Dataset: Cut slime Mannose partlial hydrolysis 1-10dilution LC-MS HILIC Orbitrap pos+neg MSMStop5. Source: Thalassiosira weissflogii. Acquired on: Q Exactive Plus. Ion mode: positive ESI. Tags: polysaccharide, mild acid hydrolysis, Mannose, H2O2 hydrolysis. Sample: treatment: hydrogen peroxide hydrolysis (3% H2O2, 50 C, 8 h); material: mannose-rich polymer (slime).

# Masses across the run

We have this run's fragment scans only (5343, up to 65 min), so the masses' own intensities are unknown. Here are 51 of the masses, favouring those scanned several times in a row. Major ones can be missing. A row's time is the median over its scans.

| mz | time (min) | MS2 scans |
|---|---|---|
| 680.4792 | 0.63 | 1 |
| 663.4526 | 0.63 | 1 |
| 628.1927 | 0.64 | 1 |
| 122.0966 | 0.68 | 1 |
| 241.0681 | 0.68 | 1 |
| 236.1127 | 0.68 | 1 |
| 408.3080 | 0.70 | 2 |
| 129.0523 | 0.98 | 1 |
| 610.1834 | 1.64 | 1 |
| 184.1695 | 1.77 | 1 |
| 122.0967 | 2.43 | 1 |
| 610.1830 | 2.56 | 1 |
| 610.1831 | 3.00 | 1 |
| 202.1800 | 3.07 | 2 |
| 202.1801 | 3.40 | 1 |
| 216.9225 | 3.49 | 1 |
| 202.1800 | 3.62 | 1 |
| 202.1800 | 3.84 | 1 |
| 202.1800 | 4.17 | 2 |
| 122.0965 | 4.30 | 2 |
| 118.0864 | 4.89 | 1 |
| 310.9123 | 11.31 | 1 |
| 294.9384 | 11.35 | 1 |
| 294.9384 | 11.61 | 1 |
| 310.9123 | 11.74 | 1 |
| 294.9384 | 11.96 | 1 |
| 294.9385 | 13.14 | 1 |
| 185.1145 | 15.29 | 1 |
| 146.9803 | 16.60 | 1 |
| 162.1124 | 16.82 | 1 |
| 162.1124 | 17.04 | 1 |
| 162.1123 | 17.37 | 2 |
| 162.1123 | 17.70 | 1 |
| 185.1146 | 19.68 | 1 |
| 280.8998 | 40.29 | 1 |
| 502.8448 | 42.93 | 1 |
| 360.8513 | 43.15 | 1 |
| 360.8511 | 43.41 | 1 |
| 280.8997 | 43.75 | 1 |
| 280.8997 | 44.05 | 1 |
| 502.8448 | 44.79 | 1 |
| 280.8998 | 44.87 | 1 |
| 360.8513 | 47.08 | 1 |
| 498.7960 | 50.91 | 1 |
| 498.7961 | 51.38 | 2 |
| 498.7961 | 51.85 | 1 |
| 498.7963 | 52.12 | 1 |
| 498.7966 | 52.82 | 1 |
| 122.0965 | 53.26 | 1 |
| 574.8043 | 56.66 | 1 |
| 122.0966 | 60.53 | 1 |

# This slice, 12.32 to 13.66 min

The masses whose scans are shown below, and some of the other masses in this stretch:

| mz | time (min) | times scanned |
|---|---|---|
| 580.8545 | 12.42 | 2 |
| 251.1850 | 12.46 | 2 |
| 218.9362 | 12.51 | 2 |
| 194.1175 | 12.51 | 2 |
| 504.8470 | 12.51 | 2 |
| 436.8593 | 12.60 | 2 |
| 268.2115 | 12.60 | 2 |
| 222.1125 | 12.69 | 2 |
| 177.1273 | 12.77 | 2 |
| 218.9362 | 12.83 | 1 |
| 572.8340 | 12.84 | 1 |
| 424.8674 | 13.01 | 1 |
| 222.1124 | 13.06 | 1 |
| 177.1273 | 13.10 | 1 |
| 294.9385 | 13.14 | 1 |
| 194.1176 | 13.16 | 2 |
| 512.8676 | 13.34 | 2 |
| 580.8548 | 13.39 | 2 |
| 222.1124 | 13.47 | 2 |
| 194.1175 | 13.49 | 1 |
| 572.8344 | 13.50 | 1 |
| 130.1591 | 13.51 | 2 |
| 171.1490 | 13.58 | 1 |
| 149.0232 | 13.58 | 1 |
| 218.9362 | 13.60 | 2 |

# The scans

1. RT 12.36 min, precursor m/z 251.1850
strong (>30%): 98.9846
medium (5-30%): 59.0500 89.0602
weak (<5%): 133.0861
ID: Composition C12H27O5+; not identified further. Some main peaks are unassigned, so the spectrum may be mixed.

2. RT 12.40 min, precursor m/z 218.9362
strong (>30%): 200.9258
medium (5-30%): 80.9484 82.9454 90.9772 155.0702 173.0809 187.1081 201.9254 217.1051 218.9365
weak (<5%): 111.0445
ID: Likely inorganic or metal-containing ion. Confidence 0.80.

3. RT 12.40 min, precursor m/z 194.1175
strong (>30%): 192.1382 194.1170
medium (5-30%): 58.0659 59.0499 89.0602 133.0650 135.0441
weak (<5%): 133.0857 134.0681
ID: Ion C11H16NO2+, likely [M+H]+ of C11H15NO2; structure open. Confidence 0.83.
Structure candidates for C11H15NO2 [M+H]+, most likely first:
- 3,4-Methylenedioxy-N-methylamphetamine (MDMA), CNC(C)Cc1ccc2c(c1)OCO2, p=44%
- 1,3-Benzodioxolylbutanamine, CCC(N)Cc1ccc2c(c1)OCO2, p=7%
- CNC(C)Cc1cccc(C(=O)O)c1 (in silico), p=3%
- something else, p=46%
Fragment ions:
- 194.1170 C11H16NO2+ (precursor)
- 135.0441 C8H7O2+ loss of C3H9N
- 133.0650 C9H9O+ loss of C2H7NO
- 59.0499 C3H7O+ loss of C8H9NO
- 58.0659 C3H8N+ loss of C8H8O2

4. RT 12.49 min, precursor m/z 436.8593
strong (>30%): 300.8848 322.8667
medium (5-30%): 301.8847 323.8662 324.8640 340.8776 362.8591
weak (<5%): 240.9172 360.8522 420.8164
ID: Likely inorganic or metal-containing ion. Confidence 0.80.

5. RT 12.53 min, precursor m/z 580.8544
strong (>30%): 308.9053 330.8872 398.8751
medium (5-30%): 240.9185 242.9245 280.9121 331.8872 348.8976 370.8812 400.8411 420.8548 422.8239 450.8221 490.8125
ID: Likely inorganic or metal-containing ion. Confidence 0.80.

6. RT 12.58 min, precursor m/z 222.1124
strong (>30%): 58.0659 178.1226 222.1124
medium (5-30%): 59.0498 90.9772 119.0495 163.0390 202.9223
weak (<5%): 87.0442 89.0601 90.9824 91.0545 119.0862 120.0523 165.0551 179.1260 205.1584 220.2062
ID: Composition C12H16NO3+; not identified further. Confidence 1.00.
Structure candidates for C12H16NO3 [M]+, most likely first:
- C[N+](C)(C)CC(=O)c1ccc(C(=O)O)cc1 (in silico), p=9%
- C[N+](C)(C)C(C(=O)O)C(=O)c1ccccc1 (in silico), p=7%
- something else, p=84%
Fragment ions:
- 222.1124 C12H16NO3+ (precursor)
- 178.1226 C11H16NO+ loss of CO2
- 165.0551 C9H9O3+ loss of C3H7N
- 163.0390 C9H7O3+ loss of C3H9N
- 119.0862 C9H11+ loss of C3H5NO3
- 119.0495 C8H7O+ loss of C4H9NO2
- 91.0545 C7H7+ loss of C5H9NO3
- 87.0442 C4H7O2+ loss of C8H9NO
- 59.0498 C3H7O+ loss of C9H9NO2
- 58.0659 C3H8N+ loss of C9H8O3

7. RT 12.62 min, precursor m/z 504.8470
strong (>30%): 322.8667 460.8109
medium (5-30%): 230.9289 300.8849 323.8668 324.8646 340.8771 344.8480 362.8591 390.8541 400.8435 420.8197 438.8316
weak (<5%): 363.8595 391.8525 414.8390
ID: Likely inorganic or metal-containing ion. Confidence 0.80.

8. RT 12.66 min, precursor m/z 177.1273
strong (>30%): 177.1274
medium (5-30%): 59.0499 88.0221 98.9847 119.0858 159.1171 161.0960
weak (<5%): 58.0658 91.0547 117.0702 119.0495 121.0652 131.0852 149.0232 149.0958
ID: Ion C12H17O+, likely [M+H]+ of C12H16O; structure open. Confidence 0.89.
Fragment ions:
- 177.1274 C12H17O+ (precursor)
- 161.0960 C11H13O+ loss of CH4
- 159.1171 C12H15+ loss of H2O
- 149.0958 C10H13O+ loss of C2H4
- 131.0852 C10H11+ loss of C2H6O
- 121.0652 C8H9O+ loss of C4H8
- 119.0858 C9H11+ loss of C3H6O
- 119.0495 C8H7O+ loss of C4H10
- 117.0702 C9H9+ loss of C3H8O
- 91.0547 C7H7+ loss of C5H10O
- 59.0499 C3H7O+ loss of C9H10

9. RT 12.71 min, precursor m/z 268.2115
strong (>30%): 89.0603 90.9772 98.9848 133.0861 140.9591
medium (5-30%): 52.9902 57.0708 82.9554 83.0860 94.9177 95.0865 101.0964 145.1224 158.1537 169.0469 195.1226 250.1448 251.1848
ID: Composition C12H30NO5+; not identified further.

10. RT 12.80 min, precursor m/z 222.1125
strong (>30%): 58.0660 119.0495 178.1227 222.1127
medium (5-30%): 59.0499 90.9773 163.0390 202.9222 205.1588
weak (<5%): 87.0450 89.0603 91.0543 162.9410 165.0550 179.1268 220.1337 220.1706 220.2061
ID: Composition C12H16NO3+; not identified further. Confidence 1.00.
Structure candidates for C12H16NO3 [M]+, most likely first:
- C[N+](C)(C)CC(=O)c1ccc(C(=O)O)cc1 (in silico), p=9%
- C[N+](C)(C)C(C(=O)O)C(=O)c1ccccc1 (in silico), p=7%
- something else, p=84%
Fragment ions:
- 222.1127 C12H16NO3+ (precursor)
- 178.1227 C11H16NO+ loss of CO2
- 165.0550 C9H9O3+ loss of C3H7N
- 163.0390 C9H7O3+ loss of C3H9N
- 119.0495 C8H7O+ loss of C4H9NO2
- 91.0543 C7H7+ loss of C5H9NO3
- 87.0450 C4H7O2+ loss of C8H9NO
- 59.0499 C3H7O+ loss of C9H9NO2
- 58.0660 C3H8N+ loss of C9H8O3

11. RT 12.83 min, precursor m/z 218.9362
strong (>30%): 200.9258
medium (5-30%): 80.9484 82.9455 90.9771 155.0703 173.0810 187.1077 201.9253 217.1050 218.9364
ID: Likely inorganic or metal-containing ion. Confidence 0.80.

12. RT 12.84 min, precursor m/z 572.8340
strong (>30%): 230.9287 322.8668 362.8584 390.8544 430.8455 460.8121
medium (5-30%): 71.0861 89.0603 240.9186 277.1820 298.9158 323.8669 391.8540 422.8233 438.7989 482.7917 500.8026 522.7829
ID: Likely inorganic or metal-containing ion. Confidence 0.80.

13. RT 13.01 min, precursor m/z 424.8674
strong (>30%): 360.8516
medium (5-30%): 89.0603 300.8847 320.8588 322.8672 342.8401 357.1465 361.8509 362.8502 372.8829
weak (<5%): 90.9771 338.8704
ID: Likely inorganic or metal-containing ion. Confidence 0.80.

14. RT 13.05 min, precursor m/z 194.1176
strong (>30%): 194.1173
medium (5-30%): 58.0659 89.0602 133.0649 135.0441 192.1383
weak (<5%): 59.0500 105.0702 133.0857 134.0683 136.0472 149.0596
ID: Ion C11H16NO2+, likely [M+H]+ of C11H15NO2; structure open. Confidence 0.95.
Structure candidates for C11H15NO2 [M+H]+, most likely first:
- 3,4-Methylenedioxy-N-methylamphetamine (MDMA), CNC(C)Cc1ccc2c(c1)OCO2, p=38%
- 1,3-Benzodioxolylbutanamine, CCC(N)Cc1ccc2c(c1)OCO2, p=5%
- something else, p=57%
Fragment ions:
- 194.1173 C11H16NO2+ (precursor)
- 149.0596 C9H9O2+ loss of C2H7N
- 135.0441 C8H7O2+ loss of C3H9N
- 133.0649 C9H9O+ loss of C2H7NO
- 105.0702 C8H9+ loss of C3H7NO2
- 59.0500 C3H7O+ loss of C8H9NO
- 58.0659 C3H8N+ loss of C8H8O2

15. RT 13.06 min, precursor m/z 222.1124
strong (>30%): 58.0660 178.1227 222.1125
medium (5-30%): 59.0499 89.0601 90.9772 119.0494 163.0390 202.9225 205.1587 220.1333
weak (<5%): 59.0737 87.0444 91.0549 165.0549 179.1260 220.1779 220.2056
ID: Composition C12H16NO3+; not identified further. Confidence 1.00.
Structure candidates for C12H16NO3 [M]+, most likely first:
- C[N+](C)(C)CC(=O)c1ccc(C(=O)O)cc1 (in silico), p=9%
- C[N+](C)(C)C(C(=O)O)C(=O)c1ccccc1 (in silico), p=7%
- something else, p=84%
Fragment ions:
- 222.1125 C12H16NO3+ (precursor)
- 178.1227 C11H16NO+ loss of CO2
- 165.0549 C9H9O3+ loss of C3H7N
- 163.0390 C9H7O3+ loss of C3H9N
- 119.0494 C8H7O+ loss of C4H9NO2
- 91.0549 C7H7+ loss of C5H9NO3
- 87.0444 C4H7O2+ loss of C8H9NO
- 59.0499 C3H7O+ loss of C9H9NO2
- 58.0660 C3H8N+ loss of C9H8O3

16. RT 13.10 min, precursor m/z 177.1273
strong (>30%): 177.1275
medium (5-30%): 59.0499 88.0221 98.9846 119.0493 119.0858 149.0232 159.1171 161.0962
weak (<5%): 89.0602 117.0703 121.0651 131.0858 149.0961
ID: Ion C12H17O+, likely [M+H]+ of C12H16O; structure open. Confidence 0.89.
Fragment ions:
- 177.1275 C12H17O+ (precursor)
- 161.0962 C11H13O+ loss of CH4
- 159.1171 C12H15+ loss of H2O
- 149.0961 C10H13O+ loss of C2H4
- 131.0858 C10H11+ loss of C2H6O
- 121.0651 C8H9O+ loss of C4H8
- 119.0858 C9H11+ loss of C3H6O
- 119.0493 C8H7O+ loss of C4H10
- 117.0703 C9H9+ loss of C3H8O
- 59.0499 C3H7O+ loss of C9H10

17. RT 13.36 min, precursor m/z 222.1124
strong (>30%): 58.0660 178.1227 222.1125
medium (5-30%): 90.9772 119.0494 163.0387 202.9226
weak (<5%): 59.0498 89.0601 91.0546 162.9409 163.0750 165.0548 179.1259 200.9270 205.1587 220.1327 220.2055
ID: Composition C12H16NO3+; not identified further. Confidence 1.00.
Structure candidates for C12H16NO3 [M]+, most likely first:
- C[N+](C)(C)CC(=O)c1ccc(C(=O)O)cc1 (in silico), p=9%
- C[N+](C)(C)C(C(=O)O)C(=O)c1ccccc1 (in silico), p=7%
- something else, p=84%
Fragment ions:
- 222.1125 C12H16NO3+ (precursor)
- 178.1227 C11H16NO+ loss of CO2
- 165.0548 C9H9O3+ loss of C3H7N
- 163.0750 C10H11O2+ loss of C2H5NO
- 163.0387 C9H7O3+ loss of C3H9N
- 119.0494 C8H7O+ loss of C4H9NO2
- 91.0546 C7H7+ loss of C5H9NO3
- 59.0498 C3H7O+ loss of C9H9NO2
- 58.0660 C3H8N+ loss of C9H8O3

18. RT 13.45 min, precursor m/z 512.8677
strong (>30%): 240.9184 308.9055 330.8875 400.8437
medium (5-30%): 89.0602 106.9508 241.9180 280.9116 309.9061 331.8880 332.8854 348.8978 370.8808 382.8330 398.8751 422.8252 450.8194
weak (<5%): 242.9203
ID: Likely inorganic or metal-containing ion. Confidence 0.80.

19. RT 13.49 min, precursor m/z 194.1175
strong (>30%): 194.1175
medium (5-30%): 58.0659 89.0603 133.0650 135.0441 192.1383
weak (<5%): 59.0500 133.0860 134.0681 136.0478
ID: Ion C11H16NO2+, likely [M+H]+ of C11H15NO2; structure open. Confidence 0.82.
Structure candidates for C11H15NO2 [M+H]+, most likely first:
- 3,4-Methylenedioxy-N-methylamphetamine (MDMA), CNC(C)Cc1ccc2c(c1)OCO2, p=26%
- 1,3-Benzodioxolylbutanamine, CCC(N)Cc1ccc2c(c1)OCO2, p=4%
- something else, p=70%
Fragment ions:
- 194.1175 C11H16NO2+ (precursor)
- 135.0441 C8H7O2+ loss of C3H9N
- 133.0650 C9H9O+ loss of C2H7NO
- 59.0500 C3H7O+ loss of C8H9NO
- 58.0659 C3H8N+ loss of C8H8O2

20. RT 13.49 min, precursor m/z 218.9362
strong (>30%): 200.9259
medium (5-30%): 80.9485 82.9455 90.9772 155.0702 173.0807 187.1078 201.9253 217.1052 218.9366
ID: Likely inorganic or metal-containing ion. Confidence 0.80.

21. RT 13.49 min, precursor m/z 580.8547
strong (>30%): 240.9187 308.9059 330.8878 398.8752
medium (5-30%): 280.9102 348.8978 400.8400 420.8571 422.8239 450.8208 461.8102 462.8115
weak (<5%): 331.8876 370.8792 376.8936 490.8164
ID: Likely inorganic or metal-containing ion. Confidence 0.80.

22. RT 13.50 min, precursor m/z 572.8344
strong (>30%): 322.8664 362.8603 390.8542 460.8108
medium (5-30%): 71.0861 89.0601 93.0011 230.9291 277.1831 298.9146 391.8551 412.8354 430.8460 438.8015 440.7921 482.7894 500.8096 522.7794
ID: Likely inorganic or metal-containing ion. Confidence 0.80.

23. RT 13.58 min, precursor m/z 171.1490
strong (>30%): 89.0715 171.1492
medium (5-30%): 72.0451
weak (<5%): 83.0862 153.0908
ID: Tentatively 3-Cyclohexyl-1,1-dimethylurea, CN(C)C(=O)NC1CCCCC1 (C9H18N2O, [M+H]+). Confidence 0.66.
Structure candidates for C9H18N2O [M+H]+, most likely first:
- 3-Cyclohexyl-1,1-dimethylurea, CN(C)C(=O)NC1CCCCC1, p=66%
- something else, p=34%
Fragment ions:
- 171.1492 C9H19N2O+ (precursor)
- 89.0715 C3H9N2O+ loss of C6H10
- 83.0862 C6H11+ loss of C3H8N2O
- 72.0451 C3H6NO+ loss of C6H13N

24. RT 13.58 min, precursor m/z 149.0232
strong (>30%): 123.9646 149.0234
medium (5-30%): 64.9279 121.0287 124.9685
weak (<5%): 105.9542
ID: Ion formula probably C8H5O3+. May be an in-source fragment.

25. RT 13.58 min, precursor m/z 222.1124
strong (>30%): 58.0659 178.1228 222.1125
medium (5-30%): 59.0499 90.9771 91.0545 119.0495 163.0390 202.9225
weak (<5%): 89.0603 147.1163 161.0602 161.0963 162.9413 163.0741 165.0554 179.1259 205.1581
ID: Composition C12H16NO3+; not identified further. Confidence 1.00.
Structure candidates for C12H16NO3 [M]+, most likely first:
- C[N+](C)(C)CC(=O)c1ccc(C(=O)O)cc1 (in silico), p=9%
- C[N+](C)(C)C(C(=O)O)C(=O)c1ccccc1 (in silico), p=7%
- something else, p=84%
Fragment ions:
- 222.1125 C12H16NO3+ (precursor)
- 178.1228 C11H16NO+ loss of CO2
- 165.0554 C9H9O3+ loss of C3H7N
- 163.0741 C10H11O2+ loss of C2H5NO
- 163.0390 C9H7O3+ loss of C3H9N
- 161.0963 C11H13O+ loss of CH3NO2
- 161.0602 C10H9O2+ loss of C2H7NO
- 147.1163 C11H15+ loss of CHNO3
- 119.0495 C8H7O+ loss of C4H9NO2
- 91.0545 C7H7+ loss of C5H9NO3
- 59.0499 C3H7O+ loss of C9H9NO2
- 58.0659 C3H8N+ loss of C9H8O3

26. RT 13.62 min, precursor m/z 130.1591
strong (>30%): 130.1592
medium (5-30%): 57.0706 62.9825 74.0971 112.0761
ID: Composition C8H20N+; not identified further. Confidence 1.00. Class: Organonitrogen compounds.
Fragment ions:
- 130.1592 C8H20N+ (precursor)
- 74.0971 C4H12N+ loss of C4H8
- 57.0706 C4H9+ loss of C4H11N

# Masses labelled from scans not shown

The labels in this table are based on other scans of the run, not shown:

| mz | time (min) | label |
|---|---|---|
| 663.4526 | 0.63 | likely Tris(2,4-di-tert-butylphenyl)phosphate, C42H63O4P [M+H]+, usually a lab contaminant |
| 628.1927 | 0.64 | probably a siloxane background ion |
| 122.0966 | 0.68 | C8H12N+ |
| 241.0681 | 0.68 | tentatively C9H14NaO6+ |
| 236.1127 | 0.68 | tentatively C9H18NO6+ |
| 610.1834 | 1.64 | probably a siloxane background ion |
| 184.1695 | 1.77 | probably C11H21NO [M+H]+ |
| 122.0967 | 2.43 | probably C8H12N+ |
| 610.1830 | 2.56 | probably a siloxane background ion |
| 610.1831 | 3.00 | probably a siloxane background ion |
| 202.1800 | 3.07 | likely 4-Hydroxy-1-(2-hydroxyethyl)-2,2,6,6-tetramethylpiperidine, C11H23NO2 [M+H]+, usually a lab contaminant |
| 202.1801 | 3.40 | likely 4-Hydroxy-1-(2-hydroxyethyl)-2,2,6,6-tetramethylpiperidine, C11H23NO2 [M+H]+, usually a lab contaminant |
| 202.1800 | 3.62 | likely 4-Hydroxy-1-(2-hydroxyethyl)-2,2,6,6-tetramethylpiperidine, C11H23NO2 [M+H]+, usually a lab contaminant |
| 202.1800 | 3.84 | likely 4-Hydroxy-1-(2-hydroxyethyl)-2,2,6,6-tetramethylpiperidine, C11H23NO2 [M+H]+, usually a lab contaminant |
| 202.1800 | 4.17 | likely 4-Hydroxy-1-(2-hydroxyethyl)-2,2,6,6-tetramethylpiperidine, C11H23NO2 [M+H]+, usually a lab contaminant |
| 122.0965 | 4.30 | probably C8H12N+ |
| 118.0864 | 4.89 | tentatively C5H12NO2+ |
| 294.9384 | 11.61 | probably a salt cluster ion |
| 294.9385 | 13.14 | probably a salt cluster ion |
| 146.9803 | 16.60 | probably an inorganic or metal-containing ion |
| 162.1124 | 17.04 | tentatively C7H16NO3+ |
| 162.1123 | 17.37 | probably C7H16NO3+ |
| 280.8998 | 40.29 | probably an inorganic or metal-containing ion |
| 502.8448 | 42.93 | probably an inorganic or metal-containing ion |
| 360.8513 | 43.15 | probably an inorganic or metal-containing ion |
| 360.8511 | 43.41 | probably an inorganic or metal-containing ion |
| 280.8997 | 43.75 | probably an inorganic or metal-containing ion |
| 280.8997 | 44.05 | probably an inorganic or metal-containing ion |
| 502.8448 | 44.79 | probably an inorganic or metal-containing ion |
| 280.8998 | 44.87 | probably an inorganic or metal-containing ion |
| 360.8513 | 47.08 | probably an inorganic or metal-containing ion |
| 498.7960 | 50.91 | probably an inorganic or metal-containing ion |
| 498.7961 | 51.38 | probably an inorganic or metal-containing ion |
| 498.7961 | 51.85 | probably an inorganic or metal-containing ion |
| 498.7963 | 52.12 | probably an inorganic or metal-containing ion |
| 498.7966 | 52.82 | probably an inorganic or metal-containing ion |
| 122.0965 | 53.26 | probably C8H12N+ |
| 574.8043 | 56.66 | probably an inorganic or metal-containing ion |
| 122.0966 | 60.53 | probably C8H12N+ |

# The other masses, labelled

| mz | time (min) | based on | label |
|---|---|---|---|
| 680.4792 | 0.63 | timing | probably [M+NH4]+ of the molecule that gives 663.4526 (likely Tris(2,4-di-tert-butylphenyl)phosphate), usually a lab contaminant |
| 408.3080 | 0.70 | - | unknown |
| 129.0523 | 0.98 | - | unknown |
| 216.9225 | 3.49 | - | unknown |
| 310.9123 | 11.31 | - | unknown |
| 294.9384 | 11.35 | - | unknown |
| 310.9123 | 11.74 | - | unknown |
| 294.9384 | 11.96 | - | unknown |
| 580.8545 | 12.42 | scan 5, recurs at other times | probably an inorganic or metal-containing ion (perhaps background, or a peak's tail) |
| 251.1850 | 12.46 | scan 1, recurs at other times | probably C12H27O5+ (the spectrum may be mixed) (perhaps background, or a peak's tail) |
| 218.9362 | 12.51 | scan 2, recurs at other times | probably an inorganic or metal-containing ion (perhaps background, or a peak's tail) |
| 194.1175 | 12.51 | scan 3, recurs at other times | probably C11H15NO2 [M+H]+ (perhaps background, or a peak's tail) |
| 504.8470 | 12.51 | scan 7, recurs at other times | probably an inorganic or metal-containing ion (perhaps background, or a peak's tail) |
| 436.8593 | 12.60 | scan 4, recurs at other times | probably an inorganic or metal-containing ion (perhaps background, or a peak's tail) |
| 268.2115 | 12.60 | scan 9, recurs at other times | probably C12H30NO5+ (perhaps background, or a peak's tail) |
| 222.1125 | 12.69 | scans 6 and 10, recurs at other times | C12H16NO3+ (perhaps background, or a peak's tail) |
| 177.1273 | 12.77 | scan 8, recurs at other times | probably C12H16O [M+H]+ (perhaps background, or a peak's tail) |
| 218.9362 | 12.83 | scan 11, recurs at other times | probably an inorganic or metal-containing ion (perhaps background, or a peak's tail) |
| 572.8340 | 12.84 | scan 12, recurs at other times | probably an inorganic or metal-containing ion (perhaps background, or a peak's tail) |
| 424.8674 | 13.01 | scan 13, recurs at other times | probably an inorganic or metal-containing ion (perhaps background, or a peak's tail) |
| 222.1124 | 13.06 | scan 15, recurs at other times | C12H16NO3+ (perhaps background, or a peak's tail) |
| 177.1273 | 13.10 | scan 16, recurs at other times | probably C12H16O [M+H]+ (perhaps background, or a peak's tail) |
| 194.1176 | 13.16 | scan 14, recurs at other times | probably C11H15NO2 [M+H]+ (perhaps background, or a peak's tail) |
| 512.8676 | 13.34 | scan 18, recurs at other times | probably an inorganic or metal-containing ion (perhaps background, or a peak's tail) |
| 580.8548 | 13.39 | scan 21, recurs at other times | probably an inorganic or metal-containing ion (perhaps background, or a peak's tail) |
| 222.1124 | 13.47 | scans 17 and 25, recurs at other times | C12H16NO3+ (perhaps background, or a peak's tail) |
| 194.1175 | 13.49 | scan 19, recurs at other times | probably C11H15NO2 [M+H]+ (perhaps background, or a peak's tail) |
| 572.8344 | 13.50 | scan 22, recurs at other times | probably an inorganic or metal-containing ion (perhaps background, or a peak's tail) |
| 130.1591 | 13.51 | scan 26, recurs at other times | C8H20N+ (perhaps background, or a peak's tail) |
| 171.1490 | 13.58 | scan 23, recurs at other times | tentatively 3-Cyclohexyl-1,1-dimethylurea, C9H18N2O [M+H]+ (perhaps background, or a peak's tail) |
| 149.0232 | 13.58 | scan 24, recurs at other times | tentatively C8H5O3+ (perhaps background, or a peak's tail) |
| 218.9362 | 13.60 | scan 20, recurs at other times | probably an inorganic or metal-containing ion (perhaps background, or a peak's tail) |
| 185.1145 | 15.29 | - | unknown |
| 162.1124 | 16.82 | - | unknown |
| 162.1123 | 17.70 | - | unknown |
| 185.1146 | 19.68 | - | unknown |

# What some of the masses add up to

- At 0.63 min, 2 masses probably come from one molecule, likely Tris(2,4-di-tert-butylphenyl)phosphate (C42H63O4P), usually a lab contaminant: 663.4526 [M+H]+ and 680.4792 [M+NH4]+.